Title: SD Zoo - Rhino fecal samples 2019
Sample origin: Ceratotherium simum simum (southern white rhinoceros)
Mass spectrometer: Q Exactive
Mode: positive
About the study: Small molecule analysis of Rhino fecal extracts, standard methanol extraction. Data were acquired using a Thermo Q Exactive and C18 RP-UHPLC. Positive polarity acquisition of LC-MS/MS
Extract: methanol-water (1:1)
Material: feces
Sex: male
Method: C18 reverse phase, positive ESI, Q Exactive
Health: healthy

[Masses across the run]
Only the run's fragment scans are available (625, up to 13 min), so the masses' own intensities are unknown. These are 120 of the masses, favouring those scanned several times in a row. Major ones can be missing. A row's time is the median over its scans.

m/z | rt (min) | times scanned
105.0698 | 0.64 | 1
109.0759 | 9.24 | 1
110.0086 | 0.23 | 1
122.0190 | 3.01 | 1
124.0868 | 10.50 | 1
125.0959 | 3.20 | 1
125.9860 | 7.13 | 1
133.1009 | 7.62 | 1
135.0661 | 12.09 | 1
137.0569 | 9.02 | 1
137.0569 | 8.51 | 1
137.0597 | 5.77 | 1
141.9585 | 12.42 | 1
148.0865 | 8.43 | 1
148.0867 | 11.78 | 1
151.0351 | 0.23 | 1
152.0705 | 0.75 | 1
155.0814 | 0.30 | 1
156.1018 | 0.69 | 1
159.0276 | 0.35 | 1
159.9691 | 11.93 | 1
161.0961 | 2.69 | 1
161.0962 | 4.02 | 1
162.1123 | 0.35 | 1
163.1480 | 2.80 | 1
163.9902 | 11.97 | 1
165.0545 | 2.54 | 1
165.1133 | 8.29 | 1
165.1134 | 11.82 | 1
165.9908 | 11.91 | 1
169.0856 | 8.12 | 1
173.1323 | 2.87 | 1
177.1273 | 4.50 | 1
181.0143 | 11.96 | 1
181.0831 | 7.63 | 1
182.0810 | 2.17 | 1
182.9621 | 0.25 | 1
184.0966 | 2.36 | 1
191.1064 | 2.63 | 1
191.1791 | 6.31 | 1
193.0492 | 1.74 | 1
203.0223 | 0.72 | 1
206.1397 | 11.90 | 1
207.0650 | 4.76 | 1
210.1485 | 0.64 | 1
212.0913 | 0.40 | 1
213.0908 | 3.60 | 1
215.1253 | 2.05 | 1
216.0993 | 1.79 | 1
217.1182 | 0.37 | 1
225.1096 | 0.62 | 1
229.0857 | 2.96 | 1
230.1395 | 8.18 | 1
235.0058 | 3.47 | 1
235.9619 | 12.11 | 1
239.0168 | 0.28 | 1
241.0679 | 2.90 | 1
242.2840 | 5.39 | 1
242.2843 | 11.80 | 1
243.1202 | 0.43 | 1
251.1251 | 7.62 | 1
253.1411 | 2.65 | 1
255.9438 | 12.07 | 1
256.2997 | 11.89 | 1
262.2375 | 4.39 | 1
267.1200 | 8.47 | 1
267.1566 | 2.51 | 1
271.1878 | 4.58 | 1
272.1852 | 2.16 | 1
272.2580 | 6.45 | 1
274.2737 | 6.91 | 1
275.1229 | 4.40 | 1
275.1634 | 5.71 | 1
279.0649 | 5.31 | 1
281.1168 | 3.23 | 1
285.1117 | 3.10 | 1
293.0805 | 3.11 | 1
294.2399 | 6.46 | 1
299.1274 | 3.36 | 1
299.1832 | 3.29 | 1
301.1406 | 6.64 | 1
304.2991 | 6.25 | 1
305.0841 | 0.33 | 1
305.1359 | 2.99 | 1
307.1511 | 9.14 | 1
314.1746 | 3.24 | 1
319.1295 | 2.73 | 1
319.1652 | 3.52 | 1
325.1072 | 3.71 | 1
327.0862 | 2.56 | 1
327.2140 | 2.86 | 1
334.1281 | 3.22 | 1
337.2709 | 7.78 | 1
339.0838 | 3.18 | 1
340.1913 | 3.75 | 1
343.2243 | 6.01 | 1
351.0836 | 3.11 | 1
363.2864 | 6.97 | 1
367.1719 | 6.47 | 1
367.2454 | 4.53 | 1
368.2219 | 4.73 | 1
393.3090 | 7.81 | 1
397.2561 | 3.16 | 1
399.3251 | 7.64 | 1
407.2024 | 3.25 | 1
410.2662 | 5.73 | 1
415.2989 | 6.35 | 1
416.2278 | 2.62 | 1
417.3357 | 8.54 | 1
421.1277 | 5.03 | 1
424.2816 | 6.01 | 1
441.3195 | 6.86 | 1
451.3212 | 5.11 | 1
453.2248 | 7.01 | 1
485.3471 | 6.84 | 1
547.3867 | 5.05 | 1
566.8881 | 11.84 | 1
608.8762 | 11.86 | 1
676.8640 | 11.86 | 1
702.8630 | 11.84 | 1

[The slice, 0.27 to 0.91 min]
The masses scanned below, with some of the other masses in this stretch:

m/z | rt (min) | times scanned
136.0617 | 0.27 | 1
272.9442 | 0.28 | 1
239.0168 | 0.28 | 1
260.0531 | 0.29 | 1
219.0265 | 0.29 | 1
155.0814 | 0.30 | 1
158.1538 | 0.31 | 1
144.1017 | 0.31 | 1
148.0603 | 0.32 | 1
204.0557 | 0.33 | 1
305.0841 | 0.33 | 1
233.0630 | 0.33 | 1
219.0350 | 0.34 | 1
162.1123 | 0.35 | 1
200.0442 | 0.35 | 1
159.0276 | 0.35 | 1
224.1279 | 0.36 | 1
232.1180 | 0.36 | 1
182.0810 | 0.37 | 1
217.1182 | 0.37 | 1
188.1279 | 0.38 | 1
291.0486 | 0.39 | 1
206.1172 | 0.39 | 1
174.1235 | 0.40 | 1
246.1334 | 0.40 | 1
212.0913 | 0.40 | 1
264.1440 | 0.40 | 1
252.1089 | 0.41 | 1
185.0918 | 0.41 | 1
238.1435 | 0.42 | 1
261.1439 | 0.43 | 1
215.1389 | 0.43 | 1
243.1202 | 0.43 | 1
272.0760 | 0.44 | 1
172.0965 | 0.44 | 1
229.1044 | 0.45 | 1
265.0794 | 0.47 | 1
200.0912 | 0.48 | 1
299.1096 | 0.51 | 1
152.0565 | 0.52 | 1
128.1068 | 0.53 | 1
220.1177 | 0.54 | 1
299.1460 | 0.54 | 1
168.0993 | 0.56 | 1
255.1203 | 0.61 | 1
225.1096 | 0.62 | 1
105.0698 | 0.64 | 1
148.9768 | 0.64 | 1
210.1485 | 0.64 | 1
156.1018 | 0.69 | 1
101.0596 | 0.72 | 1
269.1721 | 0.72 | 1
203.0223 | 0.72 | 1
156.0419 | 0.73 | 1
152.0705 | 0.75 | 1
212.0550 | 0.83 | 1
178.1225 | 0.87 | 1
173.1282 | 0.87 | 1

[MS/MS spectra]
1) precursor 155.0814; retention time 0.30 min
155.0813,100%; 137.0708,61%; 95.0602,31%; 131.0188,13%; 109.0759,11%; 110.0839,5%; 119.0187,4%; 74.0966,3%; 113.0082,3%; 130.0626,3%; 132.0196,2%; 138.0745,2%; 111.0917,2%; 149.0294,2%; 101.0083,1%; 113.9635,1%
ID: Ion C7H11N2O2+, likely [M+H]+ of C7H10N2O2; structure open.
Chance of each structure for C7H10N2O2 [M+H]+:
3-(1-methylimidazol-4-yl)propanoic acid, Cn1cnc(CCC(=O)O)c1, p=10%
something else, p=90%
Fragment ions:
m/z 155.0813 C7H11N2O2+ (precursor)
m/z 137.0708 C7H9N2O+ (loss of H2O)
m/z 109.0759 C6H9N2+ (loss of CH2O2)
m/z 95.0602 C5H7N2+ (loss of C2H4O2)

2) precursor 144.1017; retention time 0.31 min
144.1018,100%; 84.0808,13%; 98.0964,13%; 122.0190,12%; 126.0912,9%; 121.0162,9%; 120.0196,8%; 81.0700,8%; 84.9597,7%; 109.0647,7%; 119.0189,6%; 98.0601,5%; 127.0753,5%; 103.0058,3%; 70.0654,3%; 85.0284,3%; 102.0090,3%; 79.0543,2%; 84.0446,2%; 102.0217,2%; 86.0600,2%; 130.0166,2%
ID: The ion is C7H14NO2+.
Fragment ions:
m/z 144.1018 C7H14NO2+ (precursor)
m/z 127.0753 C7H11O2+ (loss of NH3)
m/z 126.0912 C7H12NO+ (loss of H2O)
m/z 109.0647 C7H9O+ (loss of H2O + NH3)
m/z 98.0964 C6H12N+ (loss of CH2O2)
m/z 98.0601 C5H8NO+ (loss of C2H6O)
m/z 86.0600 C4H8NO+ (loss of C3H6O)
m/z 85.0284 C4H5O2+ (loss of C3H9N)
m/z 84.0808 C5H10N+ (loss of C2H4O2)
m/z 84.0446 C4H6NO+ (loss of C3H8O)
m/z 81.0700 C6H9+ (loss of CH5NO2)
m/z 79.0543 C6H7+
m/z 70.0654 C4H8N+ (loss of C3H6O2)

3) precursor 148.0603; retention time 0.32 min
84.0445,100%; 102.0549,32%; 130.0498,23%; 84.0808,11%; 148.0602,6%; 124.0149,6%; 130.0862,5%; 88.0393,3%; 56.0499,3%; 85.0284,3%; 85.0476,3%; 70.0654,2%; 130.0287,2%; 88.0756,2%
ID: Level 2: glutamic acid | C5H9NO4 | [M+H]+ | NC(CCC(=O)O)C(=O)O.
Fragment ions:
m/z 148.0602 C5H10NO4+ (precursor)
m/z 130.0498 C5H8NO3+ (loss of H2O)
m/z 102.0549 C4H8NO2+ (loss of CH2O2)
m/z 85.0284 C4H5O2+ (loss of CH5NO2)
m/z 84.0445 C4H6NO+ (loss of CH2O2 + H2O)
m/z 56.0499 C3H6N+ (loss of C2H4O4)

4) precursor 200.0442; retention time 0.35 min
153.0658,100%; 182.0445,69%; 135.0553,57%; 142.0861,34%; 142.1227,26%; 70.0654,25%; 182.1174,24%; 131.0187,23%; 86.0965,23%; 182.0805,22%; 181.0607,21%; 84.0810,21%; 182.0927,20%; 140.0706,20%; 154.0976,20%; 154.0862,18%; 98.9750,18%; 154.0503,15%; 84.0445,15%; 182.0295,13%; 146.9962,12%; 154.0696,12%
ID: Fragments with one fitting formula: 84.0445 C4H6NO+. No formula scored well. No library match.

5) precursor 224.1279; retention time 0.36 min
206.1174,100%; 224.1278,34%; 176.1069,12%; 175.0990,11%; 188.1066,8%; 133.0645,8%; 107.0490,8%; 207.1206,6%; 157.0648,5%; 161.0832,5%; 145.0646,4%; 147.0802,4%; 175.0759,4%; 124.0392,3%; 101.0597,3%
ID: The ion is C12H18NO3+.
Fragment ions:
m/z 224.1278 C12H18NO3+ (precursor)
m/z 206.1174 C12H16NO2+ (loss of H2O)
m/z 188.1066 C12H14NO+ (loss of 2 H2O)
m/z 176.1069 C11H14NO+ (loss of CH4O2)
m/z 175.0990 C11H13NO+•
m/z 157.0648 C11H9O+
m/z 145.0646 C10H9O+
m/z 133.0645 C9H9O+ (loss of C3H9NO2)
m/z 107.0490 C7H7O+ (loss of C5H11NO2)

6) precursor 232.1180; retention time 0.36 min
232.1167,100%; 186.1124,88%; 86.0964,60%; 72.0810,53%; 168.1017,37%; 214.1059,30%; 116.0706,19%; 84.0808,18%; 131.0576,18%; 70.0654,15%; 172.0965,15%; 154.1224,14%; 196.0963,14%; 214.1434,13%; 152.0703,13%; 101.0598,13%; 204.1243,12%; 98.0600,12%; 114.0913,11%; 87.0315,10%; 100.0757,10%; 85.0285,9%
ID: The ion is C10H18NO5+. Likely class: Carboxylic acids and derivatives.
Chance of each structure:
CC(C)C(NCC(=O)C(O)C(O)CO)C(=O)O as [M+H-H2O]+, p=8%
CC(C)C(C(=O)O)N1CC(O)CC1C(=O)O as [M+H]+, p=5%
something else, p=87%
Fragment ions:
m/z 232.1167 C10H18NO5+ (precursor)
m/z 196.0963 C10H14NO3+ (loss of 2 H2O)
m/z 186.1124 C9H16NO3+ (loss of CH2O2)
m/z 172.0965 C8H14NO3+ (loss of C2H4O2)
m/z 168.1017 C9H14NO2+ (loss of CH2O2 + H2O)
m/z 154.1224 C9H16NO+ (loss of CH2O4)
m/z 152.0703 C8H10NO2+
m/z 116.0706 C5H10NO2+ (loss of C5H8O3)
m/z 114.0913 C6H12NO+ (loss of C4H6O4)
m/z 101.0598 C5H9O2+ (loss of C5H9NO3)
m/z 100.0757 C5H10NO+ (loss of C5H8O4)
m/z 98.0600 C5H8NO+ (loss of C5H10O4)
m/z 86.0964 C5H12N+ (loss of C5H6O5)
m/z 85.0285 C4H5O2+ (loss of C6H13NO3)
m/z 84.0808 C5H10N+ (loss of C5H8O5)
m/z 72.0810 C4H10N+ (loss of C6H8O5)
m/z 70.0654 C4H8N+ (loss of C6H10O5)

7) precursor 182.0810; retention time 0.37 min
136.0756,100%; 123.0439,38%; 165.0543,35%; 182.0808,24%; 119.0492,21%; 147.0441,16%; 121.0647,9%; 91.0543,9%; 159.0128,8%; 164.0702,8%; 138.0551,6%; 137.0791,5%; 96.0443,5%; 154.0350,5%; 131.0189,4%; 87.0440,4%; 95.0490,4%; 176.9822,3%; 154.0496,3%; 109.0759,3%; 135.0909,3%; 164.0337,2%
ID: C9H11NO3, [M+H]+: Tyrosine or an isomer (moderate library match). NC(Cc1ccc(O)cc1)C(=O)O. Class: Carboxylic acids and derivatives.
Fragment ions:
m/z 182.0808 C9H12NO3+ (precursor)
m/z 165.0543 C9H9O3+ (loss of NH3)
m/z 147.0441 C9H7O2+ (loss of H2O + NH3)
m/z 136.0756 C8H10NO+ (loss of CH2O2)
m/z 123.0439 C7H7O2+ (loss of C2H5NO)
m/z 121.0647 C8H9O+ (loss of CH3NO2)
m/z 119.0492 C8H7O+ (loss of CH5NO2)
m/z 95.0490 C6H7O+ (loss of C3H5NO2)
m/z 91.0543 C7H7+ (loss of C2H5NO3)

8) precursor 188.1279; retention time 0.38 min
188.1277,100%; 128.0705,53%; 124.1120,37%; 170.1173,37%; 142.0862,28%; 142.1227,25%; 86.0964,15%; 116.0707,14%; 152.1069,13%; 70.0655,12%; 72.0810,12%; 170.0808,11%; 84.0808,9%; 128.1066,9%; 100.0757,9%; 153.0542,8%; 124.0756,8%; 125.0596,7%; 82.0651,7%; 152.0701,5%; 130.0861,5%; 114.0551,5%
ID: The ion is C9H18NO3+. Likely class: Carboxylic acids and derivatives.
Fragment ions:
m/z 188.1277 C9H18NO3+ (precursor)
m/z 170.1173 C9H16NO2+ (loss of H2O)
m/z 152.1069 C9H14NO+ (loss of 2 H2O)
m/z 142.1227 C8H16NO+ (loss of CH2O2)
m/z 142.0862 C7H12NO2+ (loss of C2H6O)
m/z 130.0861 C6H12NO2+ (loss of C3H6O)
m/z 128.1066 C7H14NO+ (loss of C2H4O2)
m/z 128.0705 C6H10NO2+ (loss of C3H8O)
m/z 125.0596 C7H9O2+
m/z 124.1120 C8H14N+ (loss of CH2O2 + H2O)
m/z 124.0756 C7H10NO+
m/z 116.0707 C5H10NO2+ (loss of C4H8O)
m/z 114.0551 C5H8NO2+ (loss of C4H10O)
m/z 100.0757 C5H10NO+ (loss of C4H8O2)
m/z 86.0964 C5H12N+ (loss of C4H6O3)
m/z 84.0808 C5H10N+ (loss of C4H8O3)
m/z 82.0651 C5H8N+ (loss of C4H10O3)
m/z 72.0810 C4H10N+ (loss of C5H8O3)
m/z 70.0655 C4H8N+ (loss of C5H10O3)

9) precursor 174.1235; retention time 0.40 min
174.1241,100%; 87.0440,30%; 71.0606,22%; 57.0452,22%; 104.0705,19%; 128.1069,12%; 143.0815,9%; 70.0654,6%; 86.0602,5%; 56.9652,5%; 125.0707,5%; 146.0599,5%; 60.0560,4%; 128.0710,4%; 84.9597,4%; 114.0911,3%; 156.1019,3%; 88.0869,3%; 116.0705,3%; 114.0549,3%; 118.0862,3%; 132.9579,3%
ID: Ion C7H16N3O2+, likely [M+H]+ of C7H15N3O2; structure open. Likely class: Carboxylic acids and derivatives.
Chance of each structure for C7H15N3O2 [M+H]+:
CN=C(NC)NCCCC(=O)O (in silico), p=21%
something else, p=79%
Fragment ions:
m/z 174.1241 C7H16N3O2+ (precursor)
m/z 143.0815 C6H11N2O2+ (loss of CH5N)
m/z 128.0710 C6H10NO2+ (loss of CH6N2)
m/z 125.0707 C6H9N2O+
m/z 118.0862 C5H12NO2+ (loss of C2H4N2)
m/z 116.0705 C5H10NO2+ (loss of C2H6N2)
m/z 114.0911 C6H12NO+ (loss of CH4N2O)
m/z 114.0549 C5H8NO2+ (loss of C2H8N2)
m/z 104.0705 C4H10NO2+ (loss of C3H6N2)
m/z 88.0869 C3H10N3+ (loss of C4H6O2)
m/z 87.0440 C4H7O2+ (loss of C3H9N3)
m/z 86.0602 C4H8NO+ (loss of C3H8N2O)
m/z 71.0606 C3H7N2+ (loss of C4H9NO2)
m/z 70.0654 C4H8N+ (loss of C3H8N2O2)
m/z 57.0452 C2H5N2+ (loss of C5H11NO2)

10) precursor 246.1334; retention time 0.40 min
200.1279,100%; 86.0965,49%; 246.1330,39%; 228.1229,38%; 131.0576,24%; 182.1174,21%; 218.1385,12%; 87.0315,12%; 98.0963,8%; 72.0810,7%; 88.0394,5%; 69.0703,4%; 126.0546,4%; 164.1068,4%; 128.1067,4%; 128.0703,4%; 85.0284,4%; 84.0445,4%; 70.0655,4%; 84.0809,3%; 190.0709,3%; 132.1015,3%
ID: The ion is C11H20NO5+. Likely class: Carboxylic acids and derivatives.
Fragment ions:
m/z 246.1330 C11H20NO5+ (precursor)
m/z 228.1229 C11H18NO4+ (loss of H2O)
m/z 218.1385 C10H20NO4+ (loss of CO)
m/z 200.1279 C10H18NO3+ (loss of CH2O2)
m/z 182.1174 C10H16NO2+ (loss of CH2O2 + H2O)
m/z 164.1068 C10H14NO+
m/z 126.0546 C6H8NO2+ (loss of C5H12O3)
m/z 98.0963 C6H12N+ (loss of C5H8O5)
m/z 88.0394 C3H6NO2+ (loss of C8H14O3)
m/z 86.0965 C5H12N+ (loss of C6H8O5)
m/z 72.0810 C4H10N+ (loss of C7H10O5)
m/z 69.0703 C5H9+ (loss of C6H11NO5)

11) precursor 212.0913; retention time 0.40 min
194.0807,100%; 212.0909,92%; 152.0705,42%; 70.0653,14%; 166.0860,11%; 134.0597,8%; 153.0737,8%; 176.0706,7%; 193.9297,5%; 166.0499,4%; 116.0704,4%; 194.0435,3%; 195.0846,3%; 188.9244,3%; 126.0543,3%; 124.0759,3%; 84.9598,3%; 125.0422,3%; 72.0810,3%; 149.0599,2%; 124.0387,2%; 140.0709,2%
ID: The ion is C10H14NO4+.
Fragment ions:
m/z 212.0909 C10H14NO4+ (precursor)
m/z 194.0807 C10H12NO3+ (loss of H2O)
m/z 176.0706 C10H10NO2+ (loss of 2 H2O)
m/z 166.0860 C9H12NO2+ (loss of CH2O2)
m/z 166.0499 C8H8NO3+ (loss of C2H6O)
m/z 152.0705 C8H10NO2+ (loss of C2H4O2)
m/z 134.0597 C8H8NO+ (loss of C2H6O3)
m/z 70.0653 C4H8N+ (loss of C6H6O4)

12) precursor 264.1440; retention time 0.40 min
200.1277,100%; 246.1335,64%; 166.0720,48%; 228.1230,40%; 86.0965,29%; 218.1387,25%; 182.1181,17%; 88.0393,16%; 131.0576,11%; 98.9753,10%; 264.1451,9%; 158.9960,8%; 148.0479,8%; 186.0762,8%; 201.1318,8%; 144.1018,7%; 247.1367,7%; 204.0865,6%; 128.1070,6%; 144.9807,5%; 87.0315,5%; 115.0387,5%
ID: Ion C11H22NO6+, likely [M+H]+ of C11H21NO6; structure open.
Chance of each structure for C11H21NO6 [M+H]+:
CC(C)CC(NCC(=O)C(O)C(O)CO)C(=O)O, p=19%
CC(C)CC(NCC1(O)OCC(O)C1O)C(=O)O (in silico), p=6%
something else, p=75%
Fragment ions:
m/z 264.1451 C11H22NO6+ (precursor)
m/z 246.1335 C11H20NO5+ (loss of H2O)
m/z 228.1230 C11H18NO4+ (loss of 2 H2O)
m/z 218.1387 C10H20NO4+ (loss of CH2O2)
m/z 204.0865 C8H14NO5+ (loss of C3H8O)
m/z 200.1277 C10H18NO3+ (loss of CH2O2 + H2O)
m/z 186.0762 C8H12NO4+
m/z 182.1181 C10H16NO2+
m/z 144.1018 C7H14NO2+ (loss of C4H8O4)
m/z 128.1070 C7H14NO+ (loss of C4H8O5)
m/z 115.0387 C5H7O3+ (loss of C6H15NO3)
m/z 88.0393 C3H6NO2+ (loss of C8H16O4)
m/z 86.0965 C5H12N+ (loss of C6H10O6)

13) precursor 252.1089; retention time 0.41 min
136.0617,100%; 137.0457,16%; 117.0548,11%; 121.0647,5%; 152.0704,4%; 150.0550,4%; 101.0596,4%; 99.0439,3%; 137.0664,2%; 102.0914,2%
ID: [M+H]+ of C10H13N5O3. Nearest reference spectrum Deoxyadenosine, c1nc2c(N)ncnc2n1C1CC(O)C(CO)O1; the fit is partial, so an isomer is as likely. The spectrum does not separate it from 5'-deoxyadenosine (CC1OC(n2cnc3c(N)ncnc32)C(O)C1O). (Purine nucleosides).
Fragment ions:
m/z 136.0617 C5H6N5+ (loss of C5H8O3)
m/z 117.0548 C5H9O3+ (loss of C5H5N5)
m/z 99.0439 C5H7O2+ (loss of C5H7N5O)

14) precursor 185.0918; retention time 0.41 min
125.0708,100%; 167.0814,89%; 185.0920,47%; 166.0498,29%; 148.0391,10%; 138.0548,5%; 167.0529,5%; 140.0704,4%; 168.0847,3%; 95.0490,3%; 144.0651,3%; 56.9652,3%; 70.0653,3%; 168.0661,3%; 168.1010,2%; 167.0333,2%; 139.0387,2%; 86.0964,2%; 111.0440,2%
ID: Ion C8H13N2O3+, likely [M+H]+ of C8H12N2O3; structure open.
Fragment ions:
m/z 185.0920 C8H13N2O3+ (precursor)
m/z 167.0814 C8H11N2O2+ (loss of H2O)
m/z 138.0548 C7H8NO2+ (loss of CH5NO)
m/z 125.0708 C6H9N2O+ (loss of C2H4O2)

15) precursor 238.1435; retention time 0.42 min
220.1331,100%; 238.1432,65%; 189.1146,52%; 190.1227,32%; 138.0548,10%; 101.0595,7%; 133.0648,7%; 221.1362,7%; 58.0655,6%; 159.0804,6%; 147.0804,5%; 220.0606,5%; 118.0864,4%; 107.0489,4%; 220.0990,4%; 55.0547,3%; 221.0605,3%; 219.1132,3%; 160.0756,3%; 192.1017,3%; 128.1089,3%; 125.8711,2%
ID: Ion C13H20NO3+, likely [M+H]+ of C13H19NO3; structure open.
Fragment ions:
m/z 238.1432 C13H20NO3+ (precursor)
m/z 220.1331 C13H18NO2+ (loss of H2O)
m/z 190.1227 C12H16NO+ (loss of CH4O2)
m/z 189.1146 C12H15NO+•
m/z 159.0804 C11H11O+
m/z 147.0804 C10H11O+ (loss of C3H9NO2)
m/z 138.0548 C7H8NO2+ (loss of C6H12O)
m/z 133.0648 C9H9O+ (loss of C4H11NO2)
m/z 118.0864 C5H12NO2+ (loss of C8H8O)
m/z 107.0489 C7H7O+ (loss of C6H13NO2)
m/z 101.0595 C5H9O2+ (loss of C8H11NO)
m/z 58.0655 C3H8N+ (loss of C10H12O3)

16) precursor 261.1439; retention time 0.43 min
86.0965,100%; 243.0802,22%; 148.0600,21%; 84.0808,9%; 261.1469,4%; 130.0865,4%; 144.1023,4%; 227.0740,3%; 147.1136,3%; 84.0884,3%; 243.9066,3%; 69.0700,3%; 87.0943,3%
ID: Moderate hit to Leu-Glu, CC(C)CC(N)C(=O)NC(CCC(=O)O)C(=O)O; C11H20N2O5 as [M+H]+. The formula is firmer than the structure.
Fragment ions:
m/z 261.1469 C11H21N2O5+ (precursor)
m/z 148.0600 C5H10NO4+ (loss of C6H11NO)
m/z 147.1136 C6H15N2O2+ (loss of C5H6O3)
m/z 130.0865 C6H12NO2+ (loss of C5H9NO3)
m/z 86.0965 C5H12N+ (loss of C6H9NO5)
m/z 84.0808 C5H10N+ (loss of C6H11NO5)
m/z 69.0700 C5H9+ (loss of C6H12N2O5)

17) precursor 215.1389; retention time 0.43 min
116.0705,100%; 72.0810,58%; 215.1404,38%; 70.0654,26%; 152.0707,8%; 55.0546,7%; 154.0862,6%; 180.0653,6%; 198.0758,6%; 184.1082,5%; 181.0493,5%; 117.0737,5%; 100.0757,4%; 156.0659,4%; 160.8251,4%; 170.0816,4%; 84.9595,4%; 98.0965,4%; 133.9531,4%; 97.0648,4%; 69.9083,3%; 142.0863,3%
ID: [M+H]+ of C10H18N2O3. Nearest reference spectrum Valylproline, CC(C)C(N)C(=O)N1CCCC1C(=O)O; the fit is partial, so an isomer is as likely. (Organic acids and derivatives / Carboxylic acids and derivatives).
Fragment ions:
m/z 215.1404 C10H19N2O3+ (precursor)
m/z 170.0816 C8H12NO3+ (loss of C2H7N)
m/z 116.0705 C5H10NO2+ (loss of C5H9NO)
m/z 72.0810 C4H10N+ (loss of C6H9NO3)
m/z 70.0654 C4H8N+ (loss of C6H11NO3)
m/z 55.0546 C4H7+ (loss of C6H12N2O3)

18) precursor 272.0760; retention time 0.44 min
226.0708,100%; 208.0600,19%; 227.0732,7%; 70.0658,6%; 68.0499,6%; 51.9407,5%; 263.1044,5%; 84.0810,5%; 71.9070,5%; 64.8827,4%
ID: Ion C11H14NO7+, likely [M+H]+ of C11H13NO7; structure open. Likely class: Carboxylic acids and derivatives.
Chance of each structure for C11H13NO7 [M+H]+:
O=C(O)C1CCCN1c1c(O)c(O)c(O)c(O)c1O, p=4%
O=C(O)C=C(CC(=O)N1CCCC1C(=O)O)C(=O)O (in silico), p=3%
O=C(O)CCC(Nc1cc(O)c(O)c(O)c1)C(=O)O (in silico), p=3%
something else, p=90%
Fragment ions:
m/z 226.0708 C10H12NO5+ (loss of CH2O2)
m/z 208.0600 C10H10NO4+ (loss of CH2O2 + H2O)
m/z 84.0810 C5H10N+ (loss of C6H4O7)
m/z 70.0658 C4H8N+
m/z 68.0499 C4H6N+

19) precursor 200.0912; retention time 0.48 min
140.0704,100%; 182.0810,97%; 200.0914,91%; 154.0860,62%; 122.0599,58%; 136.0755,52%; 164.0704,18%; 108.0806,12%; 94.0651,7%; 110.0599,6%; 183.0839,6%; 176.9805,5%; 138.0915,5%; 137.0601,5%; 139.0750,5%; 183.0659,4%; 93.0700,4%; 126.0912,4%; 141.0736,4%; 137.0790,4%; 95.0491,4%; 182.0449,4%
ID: The ion is C9H14NO4+.
Fragment ions:
m/z 200.0914 C9H14NO4+ (precursor)
m/z 183.0659 C9H11O4+ (loss of NH3)
m/z 182.0810 C9H12NO3+ (loss of H2O)
m/z 164.0704 C9H10NO2+ (loss of 2 H2O)
m/z 154.0860 C8H12NO2+ (loss of CH2O2)
m/z 140.0704 C7H10NO2+ (loss of C2H4O2)
m/z 139.0750 C8H11O2+ (loss of CH3NO2)
m/z 138.0915 C8H12NO+ (loss of CH2O3)
m/z 137.0601 C8H9O2+ (loss of CH5NO2)
m/z 136.0755 C8H10NO+ (loss of CH2O2 + H2O)
m/z 126.0912 C7H12NO+ (loss of C2H2O3)
m/z 122.0599 C7H8NO+ (loss of C2H6O3)
m/z 110.0599 C6H8NO+ (loss of C3H6O3)
m/z 108.0806 C7H10N+ (loss of C2H4O4)
m/z 94.0651 C6H8N+ (loss of C3H6O4)
m/z 93.0700 C7H9+ (loss of C2H5NO4)

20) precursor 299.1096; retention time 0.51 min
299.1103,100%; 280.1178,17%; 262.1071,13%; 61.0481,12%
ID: The ion is C12H20NaO7+. This ion alone may not settle the call.

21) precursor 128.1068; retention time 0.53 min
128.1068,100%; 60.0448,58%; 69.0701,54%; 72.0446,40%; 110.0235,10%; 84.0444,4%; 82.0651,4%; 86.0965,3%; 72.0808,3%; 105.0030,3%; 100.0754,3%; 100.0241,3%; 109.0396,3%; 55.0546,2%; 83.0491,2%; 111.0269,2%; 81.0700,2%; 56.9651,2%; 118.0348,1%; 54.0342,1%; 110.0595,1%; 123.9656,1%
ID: The ion is C7H14NO+.
Fragment ions:
m/z 128.1068 C7H14NO+ (precursor)
m/z 100.0754 C5H10NO+ (loss of C2H4)
m/z 86.0965 C5H12N+ (loss of C2H2O)
m/z 84.0444 C4H6NO+ (loss of C3H8)
m/z 82.0651 C5H8N+ (loss of C2H6O)
m/z 72.0808 C4H10N+ (loss of C3H4O)
m/z 72.0446 C3H6NO+ (loss of C4H8)
m/z 69.0701 C5H9+ (loss of C2H5NO)
m/z 60.0448 C2H6NO+ (loss of C5H8)

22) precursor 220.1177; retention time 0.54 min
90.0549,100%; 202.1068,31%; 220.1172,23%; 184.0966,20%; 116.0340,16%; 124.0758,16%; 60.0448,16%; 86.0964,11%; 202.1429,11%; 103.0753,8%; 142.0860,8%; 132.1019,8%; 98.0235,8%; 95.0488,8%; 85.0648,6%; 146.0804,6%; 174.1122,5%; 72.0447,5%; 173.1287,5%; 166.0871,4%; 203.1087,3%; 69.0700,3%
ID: [M+H]+, C9H17NO5, N(CCC(=O)O)C(=O)C(O)C(C)(C)CO, pantothenic acid [level 2].
Fragment ions:
m/z 220.1172 C9H18NO5+ (precursor)
m/z 202.1068 C9H16NO4+ (loss of H2O)
m/z 184.0966 C9H14NO3+ (loss of 2 H2O)
m/z 174.1122 C8H16NO3+ (loss of CH2O2)
m/z 142.0860 C7H12NO2+ (loss of C2H6O3)
m/z 124.0758 C7H10NO+
m/z 116.0340 C4H6NO3+ (piece *C(=O)NCCC(=O)O)
m/z 103.0753 C5H11O2+ (piece *C(O)C(C)(C)CO)
m/z 98.0235 C4H4NO2+
m/z 95.0488 C6H7O+
m/z 90.0549 C3H8NO2+ (loss of C6H10O3)
m/z 86.0964 C5H12N+ (loss of C4H6O5)
m/z 85.0648 C5H9O+ (loss of C4H9NO4)
m/z 72.0447 C3H6NO+ (loss of C6H12O4)
m/z 69.0700 C5H9+ (loss of C4H9NO5)

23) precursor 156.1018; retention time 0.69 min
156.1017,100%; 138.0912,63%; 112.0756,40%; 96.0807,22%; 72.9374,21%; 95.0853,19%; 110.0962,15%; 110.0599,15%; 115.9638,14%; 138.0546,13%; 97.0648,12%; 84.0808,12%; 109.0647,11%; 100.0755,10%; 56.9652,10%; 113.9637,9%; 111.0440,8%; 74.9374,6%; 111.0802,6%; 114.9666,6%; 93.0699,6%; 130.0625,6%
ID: The ion is C8H14NO2+.
Fragment ions:
m/z 156.1017 C8H14NO2+ (precursor)
m/z 138.0912 C8H12NO+ (loss of H2O)
m/z 112.0756 C6H10NO+ (loss of C2H4O)
m/z 111.0802 C7H11O+ (loss of CH3NO)
m/z 111.0440 C6H7O2+ (loss of C2H7N)
m/z 110.0962 C7H12N+ (loss of CH2O2)
m/z 110.0599 C6H8NO+ (loss of C2H6O)
m/z 109.0647 C7H9O+ (loss of CH5NO)
m/z 100.0755 C5H10NO+ (loss of C3H4O)
m/z 97.0648 C6H9O+ (loss of C2H5NO)
m/z 96.0807 C6H10N+ (loss of C2H4O2)
m/z 95.0853 C7H11+ (loss of CH3NO2)
m/z 93.0699 C7H9+ (loss of CH5NO2)
m/z 84.0808 C5H10N+ (loss of C3H4O2)

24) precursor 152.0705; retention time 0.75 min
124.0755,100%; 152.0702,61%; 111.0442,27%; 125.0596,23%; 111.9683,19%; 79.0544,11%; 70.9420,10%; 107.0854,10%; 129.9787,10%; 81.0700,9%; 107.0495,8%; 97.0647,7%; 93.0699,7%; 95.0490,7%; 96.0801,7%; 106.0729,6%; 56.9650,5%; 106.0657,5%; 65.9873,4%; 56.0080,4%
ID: The ion is C8H10NO2+.
Fragment ions:
m/z 152.0702 C8H10NO2+ (precursor)
m/z 125.0596 C7H9O2+ (loss of HCN)
m/z 124.0755 C7H10NO+ (loss of CO)
m/z 111.0442 C6H7O2+ (loss of C2H3N)
m/z 107.0495 C7H7O+ (loss of CH3NO)
m/z 106.0657 C7H8N+ (loss of CH2O2)
m/z 97.0647 C6H9O+ (loss of C2HNO)
m/z 96.0801 C6H10N+ (loss of C2O2)
m/z 95.0490 C6H7O+ (loss of C2H3NO)
m/z 93.0699 C7H9+ (loss of CHNO2)
m/z 81.0700 C6H9+ (loss of C2HNO2)
m/z 79.0544 C6H7+ (loss of C2H3NO2)

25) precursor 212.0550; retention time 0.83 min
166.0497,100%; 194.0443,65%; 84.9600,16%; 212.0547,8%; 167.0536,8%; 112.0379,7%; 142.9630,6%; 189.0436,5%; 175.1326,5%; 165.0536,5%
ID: Ion C9H10NO5+, likely [M+H]+ of C9H9NO5; structure open.
Chance of each structure for C9H9NO5 [M+H]+:
DIMBOA, COc1ccc2c(c1)OC(O)C(=O)N2O, p=35%
4-(3,5-dihydroxy-2-pyridinyl)-4-oxobutanoic acid, O=C(O)CCC(=O)c1ncc(O)cc1O, p=4%
O=C(O)CNc1cc(C(=O)O)ccc1O (in silico), p=3%
something else, p=58%
Fragment ions:
m/z 212.0547 C9H10NO5+ (precursor)
m/z 194.0443 C9H8NO4+ (loss of H2O)
m/z 166.0497 C8H8NO3+ (loss of CH2O2)

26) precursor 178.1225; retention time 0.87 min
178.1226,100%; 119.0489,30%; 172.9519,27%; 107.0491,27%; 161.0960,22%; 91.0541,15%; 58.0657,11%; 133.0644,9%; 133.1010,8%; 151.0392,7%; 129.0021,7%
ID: The ion is C11H16NO+.
Chance of each structure for C11H15NO [M+H]+:
1-(3-methyl-2,3-dihydro-1-benzofuran-2-yl)ethanamine, CC(N)C1Oc2ccccc2C1C, p=16%
1-(2,3-dihydro-1-benzofuran-2-yl)propan-1-amine, CCC(N)C1Cc2ccccc2O1, p=6%
1-(3,4-dihydro-2H-chromen-2-yl)ethanamine, CC(N)C1CCc2ccccc2O1, p=4%
something else, p=74%
Fragment ions:
m/z 178.1226 C11H16NO+ (precursor)
m/z 161.0960 C11H13O+ (loss of NH3)
m/z 133.1010 C10H13+ (loss of CH3NO)
m/z 133.0644 C9H9O+ (loss of C2H7N)
m/z 119.0489 C8H7O+ (loss of C3H9N)
m/z 107.0491 C7H7O+ (loss of C4H9N)
m/z 91.0541 C7H7+ (loss of C4H9NO)
m/z 58.0657 C3H8N+ (loss of C8H8O)

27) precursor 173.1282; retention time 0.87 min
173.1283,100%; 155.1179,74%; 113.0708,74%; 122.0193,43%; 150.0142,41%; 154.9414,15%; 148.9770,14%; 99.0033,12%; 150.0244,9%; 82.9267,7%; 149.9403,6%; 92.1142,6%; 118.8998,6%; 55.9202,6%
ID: Ion formula probably C8H17N2O2+. This ion alone may not settle the call.
Fragment ions:
m/z 173.1283 C8H17N2O2+ (precursor)
m/z 155.1179 C8H15N2O+ (loss of H2O)
m/z 113.0708 C5H9N2O+ (loss of C3H8O)

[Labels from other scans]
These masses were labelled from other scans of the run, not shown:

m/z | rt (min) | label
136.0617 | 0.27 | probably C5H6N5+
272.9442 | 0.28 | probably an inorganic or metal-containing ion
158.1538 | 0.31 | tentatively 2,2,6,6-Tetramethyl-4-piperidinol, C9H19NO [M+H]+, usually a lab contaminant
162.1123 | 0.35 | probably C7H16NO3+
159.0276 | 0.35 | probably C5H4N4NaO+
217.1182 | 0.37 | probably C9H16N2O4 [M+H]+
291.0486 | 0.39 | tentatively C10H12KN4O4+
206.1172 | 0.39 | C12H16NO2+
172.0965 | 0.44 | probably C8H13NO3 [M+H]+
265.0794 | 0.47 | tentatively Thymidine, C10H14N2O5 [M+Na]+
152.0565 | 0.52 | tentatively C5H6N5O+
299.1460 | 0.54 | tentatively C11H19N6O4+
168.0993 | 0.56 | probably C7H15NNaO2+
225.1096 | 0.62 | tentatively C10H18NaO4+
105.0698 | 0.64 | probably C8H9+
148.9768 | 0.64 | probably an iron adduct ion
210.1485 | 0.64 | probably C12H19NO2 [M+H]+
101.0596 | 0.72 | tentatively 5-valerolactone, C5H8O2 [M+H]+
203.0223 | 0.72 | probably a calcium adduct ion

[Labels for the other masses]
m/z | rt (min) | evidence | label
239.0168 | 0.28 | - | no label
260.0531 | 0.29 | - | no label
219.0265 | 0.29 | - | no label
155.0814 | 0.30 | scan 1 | probably C7H10N2O2 [M+H]+
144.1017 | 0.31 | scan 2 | C7H14NO2+
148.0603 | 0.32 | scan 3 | putatively glutamic acid, C5H9NO4 [M+H]+
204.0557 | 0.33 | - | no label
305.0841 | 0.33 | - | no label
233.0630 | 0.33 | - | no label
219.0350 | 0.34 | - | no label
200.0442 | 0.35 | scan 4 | no label
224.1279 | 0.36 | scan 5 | C12H18NO3+
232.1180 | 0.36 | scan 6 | C10H18NO5+
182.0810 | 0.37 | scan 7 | tentatively Tyrosine or an isomer, C9H11NO3 [M+H]+
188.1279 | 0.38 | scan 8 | C9H18NO3+
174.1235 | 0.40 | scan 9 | probably C7H15N3O2 [M+H]+
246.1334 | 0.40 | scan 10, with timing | probably [M+H-H2O]+ of the molecule that gives 264.1440 (C11H21NO6)
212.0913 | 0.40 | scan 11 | C10H14NO4+
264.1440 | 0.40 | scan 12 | probably C11H21NO6 [M+H]+
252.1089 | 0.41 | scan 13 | tentatively Deoxyadenosine or an isomer, C10H13N5O3 [M+H]+
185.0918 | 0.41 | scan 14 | probably C8H12N2O3 [M+H]+
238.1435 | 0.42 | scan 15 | probably C13H19NO3 [M+H]+
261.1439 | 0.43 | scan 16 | tentatively Leu-Glu or an isomer, C11H20N2O5 [M+H]+
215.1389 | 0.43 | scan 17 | tentatively Valylproline or an isomer, C10H18N2O3 [M+H]+
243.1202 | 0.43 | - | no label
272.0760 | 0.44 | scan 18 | probably C11H13NO7 [M+H]+
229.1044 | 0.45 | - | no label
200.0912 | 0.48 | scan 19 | C9H14NO4+
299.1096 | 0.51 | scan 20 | probably C12H20NaO7+
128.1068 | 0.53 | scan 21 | C7H14NO+
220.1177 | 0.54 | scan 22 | putatively pantothenic acid, C9H17NO5 [M+H]+
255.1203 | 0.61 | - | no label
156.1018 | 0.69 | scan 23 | C8H14NO2+
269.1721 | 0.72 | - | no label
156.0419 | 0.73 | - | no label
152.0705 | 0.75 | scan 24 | C8H10NO2+
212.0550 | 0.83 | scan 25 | probably C9H9NO5 [M+H]+
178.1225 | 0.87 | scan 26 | C11H16NO+
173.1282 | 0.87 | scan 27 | tentatively C8H17N2O2+

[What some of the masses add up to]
- At 0.40 min, 2 masses probably come from one molecule, C11H21NO6: 264.1440 [M+H]+ and 246.1334 [M+H-H2O]+.